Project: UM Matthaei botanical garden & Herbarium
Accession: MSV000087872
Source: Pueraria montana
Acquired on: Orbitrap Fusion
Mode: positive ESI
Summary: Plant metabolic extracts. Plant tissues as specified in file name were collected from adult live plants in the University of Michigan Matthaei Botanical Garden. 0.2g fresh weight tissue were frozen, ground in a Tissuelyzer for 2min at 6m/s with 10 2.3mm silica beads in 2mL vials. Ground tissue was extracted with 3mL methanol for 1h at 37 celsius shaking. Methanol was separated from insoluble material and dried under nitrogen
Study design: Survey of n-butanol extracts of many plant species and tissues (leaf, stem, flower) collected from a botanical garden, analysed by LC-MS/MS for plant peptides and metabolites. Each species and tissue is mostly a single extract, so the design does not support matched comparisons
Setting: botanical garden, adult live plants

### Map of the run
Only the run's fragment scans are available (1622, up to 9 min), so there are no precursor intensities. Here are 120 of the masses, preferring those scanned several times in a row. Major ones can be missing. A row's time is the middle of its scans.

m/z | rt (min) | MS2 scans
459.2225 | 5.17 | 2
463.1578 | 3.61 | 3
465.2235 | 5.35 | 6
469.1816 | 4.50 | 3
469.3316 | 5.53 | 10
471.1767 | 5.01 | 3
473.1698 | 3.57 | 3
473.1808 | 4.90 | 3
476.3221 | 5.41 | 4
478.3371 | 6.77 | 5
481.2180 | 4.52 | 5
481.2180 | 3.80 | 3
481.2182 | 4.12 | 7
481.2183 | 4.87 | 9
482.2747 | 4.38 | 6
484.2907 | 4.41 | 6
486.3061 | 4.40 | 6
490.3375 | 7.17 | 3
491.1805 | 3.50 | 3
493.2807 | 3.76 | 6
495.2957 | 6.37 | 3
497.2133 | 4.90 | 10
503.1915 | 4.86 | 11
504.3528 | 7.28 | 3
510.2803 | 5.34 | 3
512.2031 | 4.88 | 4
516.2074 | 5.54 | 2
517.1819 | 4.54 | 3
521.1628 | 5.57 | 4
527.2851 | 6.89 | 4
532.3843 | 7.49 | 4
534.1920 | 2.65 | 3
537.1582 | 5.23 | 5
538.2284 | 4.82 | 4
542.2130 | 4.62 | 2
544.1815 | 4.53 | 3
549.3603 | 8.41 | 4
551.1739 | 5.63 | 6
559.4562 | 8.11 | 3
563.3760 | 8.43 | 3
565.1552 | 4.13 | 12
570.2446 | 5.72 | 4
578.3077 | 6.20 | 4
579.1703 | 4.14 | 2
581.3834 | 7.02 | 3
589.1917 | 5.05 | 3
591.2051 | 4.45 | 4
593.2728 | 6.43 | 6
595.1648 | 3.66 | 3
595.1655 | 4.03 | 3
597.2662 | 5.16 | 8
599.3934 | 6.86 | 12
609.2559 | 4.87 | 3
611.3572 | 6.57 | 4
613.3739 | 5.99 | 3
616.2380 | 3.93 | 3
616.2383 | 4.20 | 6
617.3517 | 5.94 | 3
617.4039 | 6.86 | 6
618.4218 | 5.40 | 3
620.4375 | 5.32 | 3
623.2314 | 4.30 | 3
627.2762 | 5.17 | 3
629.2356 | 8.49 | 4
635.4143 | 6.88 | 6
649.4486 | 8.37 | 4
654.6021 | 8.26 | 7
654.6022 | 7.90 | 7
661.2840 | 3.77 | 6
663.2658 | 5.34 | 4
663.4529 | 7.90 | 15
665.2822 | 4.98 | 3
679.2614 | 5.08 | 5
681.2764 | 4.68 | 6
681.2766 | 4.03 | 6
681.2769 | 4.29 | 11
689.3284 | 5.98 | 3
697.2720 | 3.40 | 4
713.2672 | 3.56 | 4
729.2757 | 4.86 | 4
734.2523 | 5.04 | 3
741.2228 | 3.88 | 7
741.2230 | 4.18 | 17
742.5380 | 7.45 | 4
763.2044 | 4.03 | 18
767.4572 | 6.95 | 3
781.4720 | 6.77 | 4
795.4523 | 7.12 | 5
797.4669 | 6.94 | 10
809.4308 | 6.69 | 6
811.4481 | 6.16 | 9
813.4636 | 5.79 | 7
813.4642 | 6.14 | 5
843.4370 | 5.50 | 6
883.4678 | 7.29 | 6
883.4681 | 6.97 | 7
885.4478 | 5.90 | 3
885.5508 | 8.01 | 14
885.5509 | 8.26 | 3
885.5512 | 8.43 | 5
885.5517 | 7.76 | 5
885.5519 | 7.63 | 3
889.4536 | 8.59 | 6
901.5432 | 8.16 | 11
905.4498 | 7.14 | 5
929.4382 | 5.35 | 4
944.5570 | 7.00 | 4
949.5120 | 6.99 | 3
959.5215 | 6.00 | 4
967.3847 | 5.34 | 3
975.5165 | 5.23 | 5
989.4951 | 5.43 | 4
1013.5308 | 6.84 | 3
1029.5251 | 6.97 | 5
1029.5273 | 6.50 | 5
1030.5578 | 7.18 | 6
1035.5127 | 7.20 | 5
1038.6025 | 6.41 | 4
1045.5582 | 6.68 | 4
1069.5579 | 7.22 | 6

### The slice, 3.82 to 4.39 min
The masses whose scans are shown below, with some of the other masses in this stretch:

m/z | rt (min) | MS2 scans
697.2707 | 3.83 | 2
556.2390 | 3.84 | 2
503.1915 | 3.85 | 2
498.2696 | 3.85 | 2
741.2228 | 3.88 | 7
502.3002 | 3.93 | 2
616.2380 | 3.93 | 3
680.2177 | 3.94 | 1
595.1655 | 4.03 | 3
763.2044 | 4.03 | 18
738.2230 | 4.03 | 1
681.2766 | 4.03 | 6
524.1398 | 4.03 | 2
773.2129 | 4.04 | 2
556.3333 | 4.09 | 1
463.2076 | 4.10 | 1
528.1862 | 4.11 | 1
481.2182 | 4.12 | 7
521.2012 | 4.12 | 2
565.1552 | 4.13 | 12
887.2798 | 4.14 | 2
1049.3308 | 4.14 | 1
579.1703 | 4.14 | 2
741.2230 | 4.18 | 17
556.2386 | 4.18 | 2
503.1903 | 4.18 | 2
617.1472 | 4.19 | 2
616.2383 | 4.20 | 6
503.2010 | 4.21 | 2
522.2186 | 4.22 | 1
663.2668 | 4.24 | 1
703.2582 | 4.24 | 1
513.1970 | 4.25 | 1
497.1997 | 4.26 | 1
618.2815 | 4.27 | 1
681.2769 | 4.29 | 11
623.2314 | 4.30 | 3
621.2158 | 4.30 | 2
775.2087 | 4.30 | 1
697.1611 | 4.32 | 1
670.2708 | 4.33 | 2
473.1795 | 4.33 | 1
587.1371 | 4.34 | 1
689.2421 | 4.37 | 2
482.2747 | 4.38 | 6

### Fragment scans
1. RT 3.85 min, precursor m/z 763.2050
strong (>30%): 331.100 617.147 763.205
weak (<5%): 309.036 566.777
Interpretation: Precursor loses C6H10O4 to 617.147. [M+Na]+ of C33H40O19; a weak lead is CC1OC(Oc2c(-c3ccc(O)cc3)oc3cc(OC4OC(CO)C(O)C(O)C4OC4OC(C)C(O)C(O)C4O)cc(O)c3c2=O)C(O)C(O)C1O or something close to it.
Structure candidates for C33H40O19 [M+Na]+, most likely first:
CC1OC(Oc2c(-c3ccc(O)cc3)oc3cc(OC4OC(CO)C(O)C(O)C4OC4OC(C)C(O)C(O)C4O)cc(O)c3c2=O)C(O)C(O)C1O, p=0.29
Kaempferol-3-Glucoside-2''-Rhamnoside-7-Rhamnoside, CC1OC(Oc2cc(O)c3c(=O)c(OC4OC(CO)C(O)C(O)C4OC4OC(C)C(O)C(O)C4O)c(-c4ccc(O)cc4)oc3c2)C(O)C(O)C1O, p=0.23
Kaempferol-3-O-robinoside-7-O-rhamnoside, CC1OC(OCC2OC(Oc3c(-c4ccc(O)cc4)oc4cc(OC5OC(C)C(O)C(O)C5O)cc(O)c4c3=O)C(O)C(O)C2O)C(O)C(O)C1O, p=0.19
other, p=0.29

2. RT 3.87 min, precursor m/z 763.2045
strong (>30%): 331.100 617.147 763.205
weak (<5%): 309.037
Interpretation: Precursor loses C6H10O4 to 617.147. Peaks explained: 617.147 C27H30NaO15+, 331.100 C12H20NaO9+. [M+Na]+ of C33H40O19; a weak lead is CC1OC(Oc2c(-c3ccc(O)cc3)oc3cc(OC4OC(CO)C(O)C(O)C4OC4OC(C)C(O)C(O)C4O)cc(O)c3c2=O)C(O)C(O)C1O or something close to it. Likely class: Flavonoids.
Structure candidates for C33H40O19 [M+Na]+, most likely first:
CC1OC(Oc2c(-c3ccc(O)cc3)oc3cc(OC4OC(CO)C(O)C(O)C4OC4OC(C)C(O)C(O)C4O)cc(O)c3c2=O)C(O)C(O)C1O, p=0.29
Kaempferol-3-Glucoside-2''-Rhamnoside-7-Rhamnoside, CC1OC(Oc2cc(O)c3c(=O)c(OC4OC(CO)C(O)C(O)C4OC4OC(C)C(O)C(O)C4O)c(-c4ccc(O)cc4)oc3c2)C(O)C(O)C1O, p=0.23
Kaempferol-3-O-robinoside-7-O-rhamnoside, CC1OC(OCC2OC(Oc3c(-c4ccc(O)cc4)oc4cc(OC5OC(C)C(O)C(O)C5O)cc(O)c4c3=O)C(O)C(O)C2O)C(O)C(O)C1O, p=0.19
other, p=0.29

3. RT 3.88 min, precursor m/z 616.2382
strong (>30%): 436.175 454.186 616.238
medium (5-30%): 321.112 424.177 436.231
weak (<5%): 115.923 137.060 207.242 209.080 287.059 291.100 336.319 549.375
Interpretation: Precursor loses C6H10O5 to 454.186, C6H12O6 to 436.175. Ion formula probably C31H38NO12+.

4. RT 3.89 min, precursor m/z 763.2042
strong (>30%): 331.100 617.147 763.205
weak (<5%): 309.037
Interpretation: Precursor loses C6H10O4 to 617.147. [M+Na]+ of C33H40O19; a weak lead is CC1OC(Oc2c(-c3ccc(O)cc3)oc3cc(OC4OC(CO)C(O)C(O)C4OC4OC(C)C(O)C(O)C4O)cc(O)c3c2=O)C(O)C(O)C1O or something close to it.
Structure candidates for C33H40O19 [M+Na]+, most likely first:
CC1OC(Oc2c(-c3ccc(O)cc3)oc3cc(OC4OC(CO)C(O)C(O)C4OC4OC(C)C(O)C(O)C4O)cc(O)c3c2=O)C(O)C(O)C1O, p=0.29
Kaempferol-3-Glucoside-2''-Rhamnoside-7-Rhamnoside, CC1OC(Oc2cc(O)c3c(=O)c(OC4OC(CO)C(O)C(O)C4OC4OC(C)C(O)C(O)C4O)c(-c4ccc(O)cc4)oc3c2)C(O)C(O)C1O, p=0.23
Kaempferol-3-O-robinoside-7-O-rhamnoside, CC1OC(OCC2OC(Oc3c(-c4ccc(O)cc4)oc4cc(OC5OC(C)C(O)C(O)C5O)cc(O)c4c3=O)C(O)C(O)C2O)C(O)C(O)C1O, p=0.19
other, p=0.29

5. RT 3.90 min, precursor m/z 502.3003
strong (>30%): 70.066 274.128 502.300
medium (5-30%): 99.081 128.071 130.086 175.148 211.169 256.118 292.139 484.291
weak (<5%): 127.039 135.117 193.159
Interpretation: Ion formula probably C25H44NO9+.

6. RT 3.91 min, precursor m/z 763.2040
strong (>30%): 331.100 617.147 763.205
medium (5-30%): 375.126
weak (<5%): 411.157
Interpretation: Precursor loses C6H10O4 to 617.147. Fragments: 375.126 C14H24NaO10+, 331.100 C12H20NaO9+. [M+Na]+ of C33H40O19; a weak lead is CC1OC(Oc2c(-c3ccc(O)cc3)oc3cc(OC4OC(CO)C(O)C(O)C4OC4OC(C)C(O)C(O)C4O)cc(O)c3c2=O)C(O)C(O)C1O or something close to it.
Structure candidates for C33H40O19 [M+Na]+, most likely first:
CC1OC(Oc2c(-c3ccc(O)cc3)oc3cc(OC4OC(CO)C(O)C(O)C4OC4OC(C)C(O)C(O)C4O)cc(O)c3c2=O)C(O)C(O)C1O, p=0.29
Kaempferol-3-Glucoside-2''-Rhamnoside-7-Rhamnoside, CC1OC(Oc2cc(O)c3c(=O)c(OC4OC(CO)C(O)C(O)C4OC4OC(C)C(O)C(O)C4O)c(-c4ccc(O)cc4)oc3c2)C(O)C(O)C1O, p=0.23
Kaempferol-3-O-robinoside-7-O-rhamnoside, CC1OC(OCC2OC(Oc3c(-c4ccc(O)cc4)oc4cc(OC5OC(C)C(O)C(O)C5O)cc(O)c4c3=O)C(O)C(O)C2O)C(O)C(O)C1O, p=0.19
other, p=0.29

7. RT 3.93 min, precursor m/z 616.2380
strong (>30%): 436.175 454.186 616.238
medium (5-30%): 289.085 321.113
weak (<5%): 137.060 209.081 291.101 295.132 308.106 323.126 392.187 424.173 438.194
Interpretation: Precursor loses C6H10O5 to 454.186, C6H12O6 to 436.175. Assigned product ions: 454.186 C25H28NO7+, 436.175 C25H26NO6+. Ion formula probably C31H38NO12+.

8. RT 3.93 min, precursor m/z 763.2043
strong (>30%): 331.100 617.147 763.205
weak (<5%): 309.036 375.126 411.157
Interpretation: Precursor loses C6H10O4 to 617.147. [M+Na]+ of C33H40O19; a weak lead is CC1OC(Oc2c(-c3ccc(O)cc3)oc3cc(OC4OC(CO)C(O)C(O)C4OC4OC(C)C(O)C(O)C4O)cc(O)c3c2=O)C(O)C(O)C1O or something close to it. Likely class: Flavonoids.
Structure candidates for C33H40O19 [M+Na]+, most likely first:
CC1OC(Oc2c(-c3ccc(O)cc3)oc3cc(OC4OC(CO)C(O)C(O)C4OC4OC(C)C(O)C(O)C4O)cc(O)c3c2=O)C(O)C(O)C1O, p=0.29
Kaempferol-3-Glucoside-2''-Rhamnoside-7-Rhamnoside, CC1OC(Oc2cc(O)c3c(=O)c(OC4OC(CO)C(O)C(O)C4OC4OC(C)C(O)C(O)C4O)c(-c4ccc(O)cc4)oc3c2)C(O)C(O)C1O, p=0.23
Kaempferol-3-O-robinoside-7-O-rhamnoside, CC1OC(OCC2OC(Oc3c(-c4ccc(O)cc4)oc4cc(OC5OC(C)C(O)C(O)C5O)cc(O)c4c3=O)C(O)C(O)C2O)C(O)C(O)C1O, p=0.19
other, p=0.29

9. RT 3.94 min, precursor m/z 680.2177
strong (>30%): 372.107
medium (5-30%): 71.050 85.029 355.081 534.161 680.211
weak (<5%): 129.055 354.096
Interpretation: The ion is C31H38NO16+.

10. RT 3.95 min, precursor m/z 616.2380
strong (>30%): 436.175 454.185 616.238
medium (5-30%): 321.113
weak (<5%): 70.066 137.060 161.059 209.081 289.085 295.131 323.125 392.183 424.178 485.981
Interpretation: Precursor loses C6H10O5 to 454.185, C6H12O6 to 436.175. Ion formula probably C31H38NO12+.

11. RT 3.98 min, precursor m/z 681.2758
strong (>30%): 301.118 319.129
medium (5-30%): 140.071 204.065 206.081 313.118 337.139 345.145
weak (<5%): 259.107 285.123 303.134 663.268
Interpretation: Fragments with one fitting formula: 140.071 C7H10NO2+. Candidate ion formulas, none certain: C34H41N4O11+ 0.18.

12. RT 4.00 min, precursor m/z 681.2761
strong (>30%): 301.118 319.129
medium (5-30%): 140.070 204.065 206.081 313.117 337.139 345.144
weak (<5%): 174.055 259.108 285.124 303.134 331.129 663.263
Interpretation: Fragments with one fitting formula: 140.070 C7H10NO2+. Candidate ion formulas, none certain: C34H41N4O11+ 0.12.

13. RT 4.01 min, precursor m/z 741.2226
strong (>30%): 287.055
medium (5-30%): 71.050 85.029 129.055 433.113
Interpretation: Assigned ions: 433.113 C21H21O10+, 287.055 C15H11O6+, 85.029 C4H5O2+. C33H41O19+; most likely C33H40O19 as [M+H]+. No structure assigned.
Structure candidates for C33H40O19 [M+H]+, most likely first:
Kaempferol-3-Glucoside-2''-Rhamnoside-7-Rhamnoside, CC1OC(Oc2cc(O)c3c(=O)c(OC4OC(CO)C(O)C(O)C4OC4OC(C)C(O)C(O)C4O)c(-c4ccc(O)cc4)oc3c2)C(O)C(O)C1O, p=0.16
CC1OC(Oc2cc(O)c3c(=O)c(OC4OC(C)C(O)C(O)C4OC4OC(CO)C(O)C(O)C4O)c(-c4ccc(O)cc4)oc3c2)C(O)C(O)C1O, p=0.10
CC1OC(Oc2c(-c3ccc(O)cc3)oc3cc(OC4OC(CO)C(O)C(O)C4OC4OC(C)C(O)C(O)C4O)cc(O)c3c2=O)C(O)C(O)C1O, p=0.09
CC1OC(Oc2cc(O)c3c(=O)c(OC4OC(C)C(OC5OC(CO)C(O)C(O)C5O)C(O)C4O)c(-c4ccc(O)cc4)oc3c2)C(O)C(O)C1O, p=0.08
other, p=0.57

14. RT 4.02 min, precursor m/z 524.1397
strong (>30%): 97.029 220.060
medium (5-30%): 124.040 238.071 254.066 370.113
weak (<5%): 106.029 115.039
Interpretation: Peaks explained: 370.113 C16H20NO9+, 254.066 C11H12NO6+, 238.071 C11H12NO5+, 220.060 C11H10NO4+, 124.040 C6H6NO2+, 97.029 C5H5O2+. Ion formula probably C23H26NO13+.

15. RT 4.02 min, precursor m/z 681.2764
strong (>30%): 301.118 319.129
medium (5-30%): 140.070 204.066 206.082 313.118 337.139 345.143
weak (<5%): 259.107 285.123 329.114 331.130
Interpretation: Candidate ion formulas, none certain: C34H41N4O11+ 0.18.

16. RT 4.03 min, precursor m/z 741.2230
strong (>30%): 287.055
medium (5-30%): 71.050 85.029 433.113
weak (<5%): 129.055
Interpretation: C33H41O19+; most likely C33H40O19 as [M+H]+. No structure assigned.
Structure candidates for C33H40O19 [M+H]+, most likely first:
Kaempferol-3-Glucoside-2''-Rhamnoside-7-Rhamnoside, CC1OC(Oc2cc(O)c3c(=O)c(OC4OC(CO)C(O)C(O)C4OC4OC(C)C(O)C(O)C4O)c(-c4ccc(O)cc4)oc3c2)C(O)C(O)C1O, p=0.16
CC1OC(Oc2cc(O)c3c(=O)c(OC4OC(C)C(O)C(O)C4OC4OC(CO)C(O)C(O)C4O)c(-c4ccc(O)cc4)oc3c2)C(O)C(O)C1O, p=0.10
CC1OC(Oc2c(-c3ccc(O)cc3)oc3cc(OC4OC(CO)C(O)C(O)C4OC4OC(C)C(O)C(O)C4O)cc(O)c3c2=O)C(O)C(O)C1O, p=0.09
CC1OC(Oc2cc(O)c3c(=O)c(OC4OC(C)C(OC5OC(CO)C(O)C(O)C5O)C(O)C4O)c(-c4ccc(O)cc4)oc3c2)C(O)C(O)C1O, p=0.08
other, p=0.57

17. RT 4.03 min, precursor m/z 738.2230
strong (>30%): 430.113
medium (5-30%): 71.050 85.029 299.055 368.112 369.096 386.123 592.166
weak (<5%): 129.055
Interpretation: C33H40NO18+; most likely C33H39NO18 as [M+H]+. No structure assigned. Likely class: Flavonoids.

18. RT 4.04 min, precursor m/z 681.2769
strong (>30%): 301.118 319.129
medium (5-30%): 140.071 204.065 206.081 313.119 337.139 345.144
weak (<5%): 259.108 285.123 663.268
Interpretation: Fragments with one fitting formula: 140.071 C7H10NO2+. Candidate ion formulas, none certain: C34H41N4O11+ 0.19.

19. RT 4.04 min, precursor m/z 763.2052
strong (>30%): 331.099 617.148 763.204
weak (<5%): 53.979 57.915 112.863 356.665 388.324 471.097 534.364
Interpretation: Precursor loses C6H10O4 to 617.148. [M+Na]+ of C33H40O19; a weak lead is CC1OC(Oc2c(-c3ccc(O)cc3)oc3cc(OC4OC(CO)C(O)C(O)C4OC4OC(C)C(O)C(O)C4O)cc(O)c3c2=O)C(O)C(O)C1O or something close to it.
Structure candidates for C33H40O19 [M+Na]+, most likely first:
CC1OC(Oc2c(-c3ccc(O)cc3)oc3cc(OC4OC(CO)C(O)C(O)C4OC4OC(C)C(O)C(O)C4O)cc(O)c3c2=O)C(O)C(O)C1O, p=0.29
Kaempferol-3-Glucoside-2''-Rhamnoside-7-Rhamnoside, CC1OC(Oc2cc(O)c3c(=O)c(OC4OC(CO)C(O)C(O)C4OC4OC(C)C(O)C(O)C4O)c(-c4ccc(O)cc4)oc3c2)C(O)C(O)C1O, p=0.23
Kaempferol-3-O-robinoside-7-O-rhamnoside, CC1OC(OCC2OC(Oc3c(-c4ccc(O)cc4)oc4cc(OC5OC(C)C(O)C(O)C5O)cc(O)c4c3=O)C(O)C(O)C2O)C(O)C(O)C1O, p=0.19
other, p=0.29

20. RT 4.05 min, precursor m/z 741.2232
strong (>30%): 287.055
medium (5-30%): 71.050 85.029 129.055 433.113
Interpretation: Fragment formulas: 433.113 C21H21O10+, 287.055 C15H11O6+, 85.029 C4H5O2+. C33H41O19+; most likely C33H40O19 as [M+H]+. No structure assigned. Likely class: Flavonoids.
Structure candidates for C33H40O19 [M+H]+, most likely first:
Kaempferol-3-Glucoside-2''-Rhamnoside-7-Rhamnoside, CC1OC(Oc2cc(O)c3c(=O)c(OC4OC(CO)C(O)C(O)C4OC4OC(C)C(O)C(O)C4O)c(-c4ccc(O)cc4)oc3c2)C(O)C(O)C1O, p=0.16
CC1OC(Oc2cc(O)c3c(=O)c(OC4OC(C)C(O)C(O)C4OC4OC(CO)C(O)C(O)C4O)c(-c4ccc(O)cc4)oc3c2)C(O)C(O)C1O, p=0.10
CC1OC(Oc2c(-c3ccc(O)cc3)oc3cc(OC4OC(CO)C(O)C(O)C4OC4OC(C)C(O)C(O)C4O)cc(O)c3c2=O)C(O)C(O)C1O, p=0.09
CC1OC(Oc2cc(O)c3c(=O)c(OC4OC(C)C(OC5OC(CO)C(O)C(O)C5O)C(O)C4O)c(-c4ccc(O)cc4)oc3c2)C(O)C(O)C1O, p=0.08
other, p=0.57

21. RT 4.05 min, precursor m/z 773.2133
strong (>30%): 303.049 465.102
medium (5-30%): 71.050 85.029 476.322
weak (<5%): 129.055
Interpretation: C33H41O21+; most likely C33H40O21 as [M+H]+. No structure assigned.
Structure candidates for C33H40O21 [M+H]+, most likely first:
CC1OC(OC2C(Oc3c(-c4ccc(O)c(O)c4)oc4cc(OC5OC(CO)C(O)C(O)C5O)cc(O)c4c3=O)OC(CO)C(O)C2O)C(O)C(O)C1O, p=0.08
CC1OC(OCC2OC(Oc3c(-c4ccc(O)cc4)oc4cc(O)c(OC5OC(CO)C(O)C(O)C5O)c(O)c4c3=O)C(O)C(O)C2O)C(O)C(O)C1O, p=0.04
CC1OC(OCC2OC(Oc3cc(O)c4c(=O)c(OC5OC(CO)C(O)C(O)C5O)c(-c5ccc(O)c(O)c5)oc4c3)C(O)C(O)C2O)C(O)C(O)C1O, p=0.03
other, p=0.85

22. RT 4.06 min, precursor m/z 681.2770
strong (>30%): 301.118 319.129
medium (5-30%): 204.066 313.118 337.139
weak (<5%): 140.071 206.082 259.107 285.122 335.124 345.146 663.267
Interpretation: Candidate ion formulas, none certain: C34H41N4O11+ 0.18.

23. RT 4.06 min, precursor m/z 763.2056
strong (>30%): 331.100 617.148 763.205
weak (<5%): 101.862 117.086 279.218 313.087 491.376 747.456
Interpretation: Precursor loses C6H10O4 to 617.148. C33H40NaO19+; most likely C33H40O19 as [M+Na]+. No structure assigned. Likely class: Flavonoids.
Structure candidates for C33H40O19 [M+Na]+, most likely first:
CC1OC(Oc2c(-c3ccc(O)cc3)oc3cc(OC4OC(CO)C(O)C(O)C4OC4OC(C)C(O)C(O)C4O)cc(O)c3c2=O)C(O)C(O)C1O, p=0.05
CC1OC(OCC2OC(Oc3c(-c4ccc(O)cc4)oc4cc(C5OC(CO)C(O)C(O)C5O)cc(O)c4c3=O)C(O)C(O)C2O)C(O)C(O)C1O, p=0.05
CC1OC(Oc2cc(O)c3c(=O)c(OC4OC(C)C(O)C(O)C4OC4C(O)OC(CO)C(O)C4O)c(-c4ccc(O)cc4)oc3c2)C(O)C(O)C1O, p=0.04
CC1OC(Oc2cc(O)c3c(=O)c(O)c(-c4ccc(OC5C(CO)OC(OC6C(C)OC(O)C(O)C6O)C(O)C5O)cc4)oc3c2)C(O)C(O)C1O, p=0.03
other, p=0.83

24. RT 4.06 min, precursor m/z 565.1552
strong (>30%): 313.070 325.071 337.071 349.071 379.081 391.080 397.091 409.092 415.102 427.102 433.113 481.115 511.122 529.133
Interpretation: Precursor loses 2 H2O to 529.133, 3 H2O to 511.122, C5H8O4 to 433.113. The ion is C26H29O14+.

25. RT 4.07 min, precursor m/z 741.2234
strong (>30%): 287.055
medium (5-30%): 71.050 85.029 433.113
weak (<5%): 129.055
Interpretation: Fragment formulas: 433.113 C21H21O10+, 287.055 C15H11O6+, 85.029 C4H5O2+, 71.050 C4H7O+. C33H41O19+; most likely C33H40O19 as [M+H]+. No structure assigned. Likely class: Flavonoids.
Structure candidates for C33H40O19 [M+H]+, most likely first:
Kaempferol-3-Glucoside-2''-Rhamnoside-7-Rhamnoside, CC1OC(Oc2cc(O)c3c(=O)c(OC4OC(CO)C(O)C(O)C4OC4OC(C)C(O)C(O)C4O)c(-c4ccc(O)cc4)oc3c2)C(O)C(O)C1O, p=0.16
CC1OC(Oc2cc(O)c3c(=O)c(OC4OC(C)C(O)C(O)C4OC4OC(CO)C(O)C(O)C4O)c(-c4ccc(O)cc4)oc3c2)C(O)C(O)C1O, p=0.10
CC1OC(Oc2c(-c3ccc(O)cc3)oc3cc(OC4OC(CO)C(O)C(O)C4OC4OC(C)C(O)C(O)C4O)cc(O)c3c2=O)C(O)C(O)C1O, p=0.09
CC1OC(Oc2cc(O)c3c(=O)c(OC4OC(C)C(OC5OC(CO)C(O)C(O)C5O)C(O)C4O)c(-c4ccc(O)cc4)oc3c2)C(O)C(O)C1O, p=0.08
other, p=0.57

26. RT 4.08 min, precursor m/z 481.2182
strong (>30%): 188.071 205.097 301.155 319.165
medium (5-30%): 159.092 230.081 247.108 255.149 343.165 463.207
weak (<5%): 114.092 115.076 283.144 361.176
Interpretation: Fragment formulas: 343.165 C19H23N2O4+, 319.165 C17H23N2O4+, 301.155 C17H21N2O3+, 205.097 C11H13N2O2+, 188.071 C11H10NO2+, 159.092 C10H11N2+. C23H33N2O9+; most likely C23H32N2O9 as [M+H]+. No structure assigned.

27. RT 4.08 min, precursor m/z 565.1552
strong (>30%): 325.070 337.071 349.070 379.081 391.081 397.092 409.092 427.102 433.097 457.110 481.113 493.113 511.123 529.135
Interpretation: Precursor loses 2 H2O to 529.135, 3 H2O to 511.123. The ion is C26H29O14+. Likely class: Flavonoids.

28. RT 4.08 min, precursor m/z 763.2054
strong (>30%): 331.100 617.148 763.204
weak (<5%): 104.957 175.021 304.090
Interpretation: Precursor loses C6H10O4 to 617.148. [M+Na]+ of C33H40O19; a weak lead is CC1OC(Oc2c(-c3ccc(O)cc3)oc3cc(OC4OC(CO)C(O)C(O)C4OC4OC(C)C(O)C(O)C4O)cc(O)c3c2=O)C(O)C(O)C1O or something close to it. Likely class: Flavonoids.

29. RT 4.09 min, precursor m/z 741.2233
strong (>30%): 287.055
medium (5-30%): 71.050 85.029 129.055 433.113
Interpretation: C33H41O19+; most likely C33H40O19 as [M+H]+. No structure assigned. Likely class: Flavonoids.
Structure candidates for C33H40O19 [M+H]+, most likely first:
Kaempferol-3-Glucoside-2''-Rhamnoside-7-Rhamnoside, CC1OC(Oc2cc(O)c3c(=O)c(OC4OC(CO)C(O)C(O)C4OC4OC(C)C(O)C(O)C4O)c(-c4ccc(O)cc4)oc3c2)C(O)C(O)C1O, p=0.16
CC1OC(Oc2cc(O)c3c(=O)c(OC4OC(C)C(O)C(O)C4OC4OC(CO)C(O)C(O)C4O)c(-c4ccc(O)cc4)oc3c2)C(O)C(O)C1O, p=0.10
CC1OC(Oc2c(-c3ccc(O)cc3)oc3cc(OC4OC(CO)C(O)C(O)C4OC4OC(C)C(O)C(O)C4O)cc(O)c3c2=O)C(O)C(O)C1O, p=0.09
CC1OC(Oc2cc(O)c3c(=O)c(OC4OC(C)C(OC5OC(CO)C(O)C(O)C5O)C(O)C4O)c(-c4ccc(O)cc4)oc3c2)C(O)C(O)C1O, p=0.08
other, p=0.57

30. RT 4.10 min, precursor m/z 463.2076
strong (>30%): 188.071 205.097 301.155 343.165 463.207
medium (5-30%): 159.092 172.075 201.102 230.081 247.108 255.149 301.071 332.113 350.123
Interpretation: Appears at about the same time as scan 26, and the two masses fit one molecule, C23H32N2O9, as [M+H]+ there and [M+H-H2O]+ here. The ion is then C23H31N2O8+.

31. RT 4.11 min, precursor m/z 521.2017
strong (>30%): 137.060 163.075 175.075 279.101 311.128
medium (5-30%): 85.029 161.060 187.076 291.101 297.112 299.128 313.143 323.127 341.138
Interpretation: The ion is C26H33O11+.

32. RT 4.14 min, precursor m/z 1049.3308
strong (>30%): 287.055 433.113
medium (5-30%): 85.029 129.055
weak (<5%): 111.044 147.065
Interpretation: The ion is C45H61O28+.

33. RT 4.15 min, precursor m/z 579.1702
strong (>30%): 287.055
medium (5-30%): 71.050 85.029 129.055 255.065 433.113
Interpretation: [M+H]+ of Kaempferitrin (C27H30O14); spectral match. CC1OC(Oc2cc(O)c3c(=O)c(OC4OC(C)C(O)C(O)C4O)c(-c4ccc(O)cc4)oc3c2)C(O)C(O)C1O Isomers are not excluded.

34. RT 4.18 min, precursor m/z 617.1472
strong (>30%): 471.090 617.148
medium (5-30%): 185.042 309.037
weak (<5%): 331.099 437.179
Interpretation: Kaempferol-3-O-glucoside-7-O-rhamnoside, CC1OC(Oc2cc(O)c3c(=O)c(OC4OC(CO)C(O)C(O)C4O)c(-c4ccc(O)cc4)oc3c2)C(O)C(O)C1O or a close isomer (C27H30O15, [M+Na]+).
Structure candidates for C27H30O15 [M+Na]+, most likely first:
Kaempferol-3-O-glucoside-7-O-rhamnoside, CC1OC(Oc2cc(O)c3c(=O)c(OC4OC(CO)C(O)C(O)C4O)c(-c4ccc(O)cc4)oc3c2)C(O)C(O)C1O, p=0.31
kaempferol 3-O-rhamnoside-7-O-glucoside, CC1OC(Oc2c(-c3ccc(O)cc3)oc3cc(OC4OC(CO)C(O)C(O)C4O)cc(O)c3c2=O)C(O)C(O)C1O, p=0.11
CC1OC(Oc2cc(O)cc3oc(-c4ccc(O)cc4)c(OC4OC(CO)C(O)C(O)C4O)c(=O)c23)C(O)C(O)C1O, p=0.03
other, p=0.55

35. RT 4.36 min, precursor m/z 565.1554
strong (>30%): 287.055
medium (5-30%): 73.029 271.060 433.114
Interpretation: Precursor loses C5H8O4 to 433.114. [M+H]+ of C26H28O14; a weak lead is Kaempferol 3-xylosyl-(1->2)-rhamnoside, CC1OC(Oc2c(-c3ccc(O)cc3)oc3cc(O)cc(O)c3c2=O)C(OC2OCC(O)C(O)C2O)C(O)C1O or something close to it. Likely class: Flavonoids.

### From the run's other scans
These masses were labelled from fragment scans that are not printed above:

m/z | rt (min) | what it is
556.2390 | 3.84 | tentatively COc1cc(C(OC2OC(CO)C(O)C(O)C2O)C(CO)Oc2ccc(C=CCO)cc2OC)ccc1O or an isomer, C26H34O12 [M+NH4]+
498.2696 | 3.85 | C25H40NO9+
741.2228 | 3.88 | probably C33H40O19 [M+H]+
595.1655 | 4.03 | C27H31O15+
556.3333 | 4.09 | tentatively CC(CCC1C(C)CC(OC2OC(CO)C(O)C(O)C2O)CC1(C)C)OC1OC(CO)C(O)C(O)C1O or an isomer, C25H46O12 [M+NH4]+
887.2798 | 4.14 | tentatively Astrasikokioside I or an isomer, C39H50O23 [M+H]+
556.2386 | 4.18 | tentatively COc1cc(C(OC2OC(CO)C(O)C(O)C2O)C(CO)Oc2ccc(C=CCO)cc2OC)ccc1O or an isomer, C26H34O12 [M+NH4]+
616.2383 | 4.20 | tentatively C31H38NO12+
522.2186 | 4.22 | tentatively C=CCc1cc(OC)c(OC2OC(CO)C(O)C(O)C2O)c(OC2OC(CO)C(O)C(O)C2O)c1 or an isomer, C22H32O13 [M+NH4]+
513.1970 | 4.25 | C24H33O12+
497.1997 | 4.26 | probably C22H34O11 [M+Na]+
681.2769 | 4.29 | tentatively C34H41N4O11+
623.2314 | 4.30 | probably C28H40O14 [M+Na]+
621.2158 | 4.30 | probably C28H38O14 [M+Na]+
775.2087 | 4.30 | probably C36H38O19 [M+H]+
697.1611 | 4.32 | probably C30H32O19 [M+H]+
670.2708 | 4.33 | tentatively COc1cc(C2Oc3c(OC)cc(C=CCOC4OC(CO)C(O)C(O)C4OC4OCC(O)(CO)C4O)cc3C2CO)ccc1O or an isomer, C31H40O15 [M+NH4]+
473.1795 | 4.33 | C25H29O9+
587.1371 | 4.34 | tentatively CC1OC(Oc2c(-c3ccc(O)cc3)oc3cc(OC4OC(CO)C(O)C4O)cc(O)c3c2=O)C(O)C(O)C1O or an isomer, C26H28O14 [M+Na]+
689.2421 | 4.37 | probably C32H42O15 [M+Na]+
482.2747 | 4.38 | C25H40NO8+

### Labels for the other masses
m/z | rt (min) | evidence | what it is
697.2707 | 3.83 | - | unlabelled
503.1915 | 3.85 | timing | probably [M+H-2H2O]+ of the molecule that gives 556.2390 (C26H34O12)
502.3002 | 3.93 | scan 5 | tentatively C25H44NO9+
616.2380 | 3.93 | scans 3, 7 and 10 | tentatively C31H38NO12+
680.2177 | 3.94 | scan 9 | C31H38NO16+
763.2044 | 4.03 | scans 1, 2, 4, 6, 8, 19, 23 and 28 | tentatively CC1OC(Oc2c(-c3ccc(O)cc3)oc3cc(OC4OC(CO)C(O)C(O)C4OC4OC(C)C(O)C(O)C4O)cc(O)c3c2=O)C(O)C(O)C1O or an isomer, C33H40O19 [M+Na]+
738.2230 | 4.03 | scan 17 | probably C33H39NO18 [M+H]+
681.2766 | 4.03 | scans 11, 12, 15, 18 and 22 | unlabelled
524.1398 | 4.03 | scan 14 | tentatively C23H26NO13+
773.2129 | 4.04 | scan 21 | probably C33H40O21 [M+H]+
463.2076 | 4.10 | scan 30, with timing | probably [M+H-H2O]+ of the molecule that gives 481.2182 (C23H32N2O9)
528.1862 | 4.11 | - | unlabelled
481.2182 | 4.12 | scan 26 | probably C23H32N2O9 [M+H]+
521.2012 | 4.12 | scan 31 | C26H33O11+
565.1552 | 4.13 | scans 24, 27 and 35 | tentatively Kaempferol 3-xylosyl-(1->2)-rhamnoside or an isomer, C26H28O14 [M+H]+
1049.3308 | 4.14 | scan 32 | C45H61O28+
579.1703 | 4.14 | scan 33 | putatively Kaempferitrin or an isomer, C27H30O14 [M+H]+
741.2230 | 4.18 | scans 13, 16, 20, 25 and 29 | probably C33H40O19 [M+H]+
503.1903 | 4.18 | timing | probably [M+H-2H2O]+ of the molecule that gives 556.2386 (C26H34O12)
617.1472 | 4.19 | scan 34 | Kaempferol-3-O-glucoside-7-O-rhamnoside or an isomer, C27H30O15 [M+Na]+
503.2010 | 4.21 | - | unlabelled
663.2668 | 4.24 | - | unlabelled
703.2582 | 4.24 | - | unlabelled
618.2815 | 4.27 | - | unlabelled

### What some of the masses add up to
- At 3.84 min, 2 masses probably come from one molecule, tentatively COc1cc(C(OC2OC(CO)C(O)C(O)C2O)C(CO)Oc2ccc(C=CCO)cc2OC)ccc1O or an isomer (C26H34O12): 556.2390 [M+NH4]+ and 503.1915 [M+H-2H2O]+.
- At 4.12 min, 2 masses probably come from one molecule, C23H32N2O9: 481.2182 [M+H]+ and 463.2076 [M+H-H2O]+.
- At 4.18 min, 2 masses probably come from one molecule, tentatively COc1cc(C(OC2OC(CO)C(O)C(O)C2O)C(CO)Oc2ccc(C=CCO)cc2OC)ccc1O or an isomer (C26H34O12): 556.2386 [M+NH4]+ and 503.1903 [M+H-2H2O]+.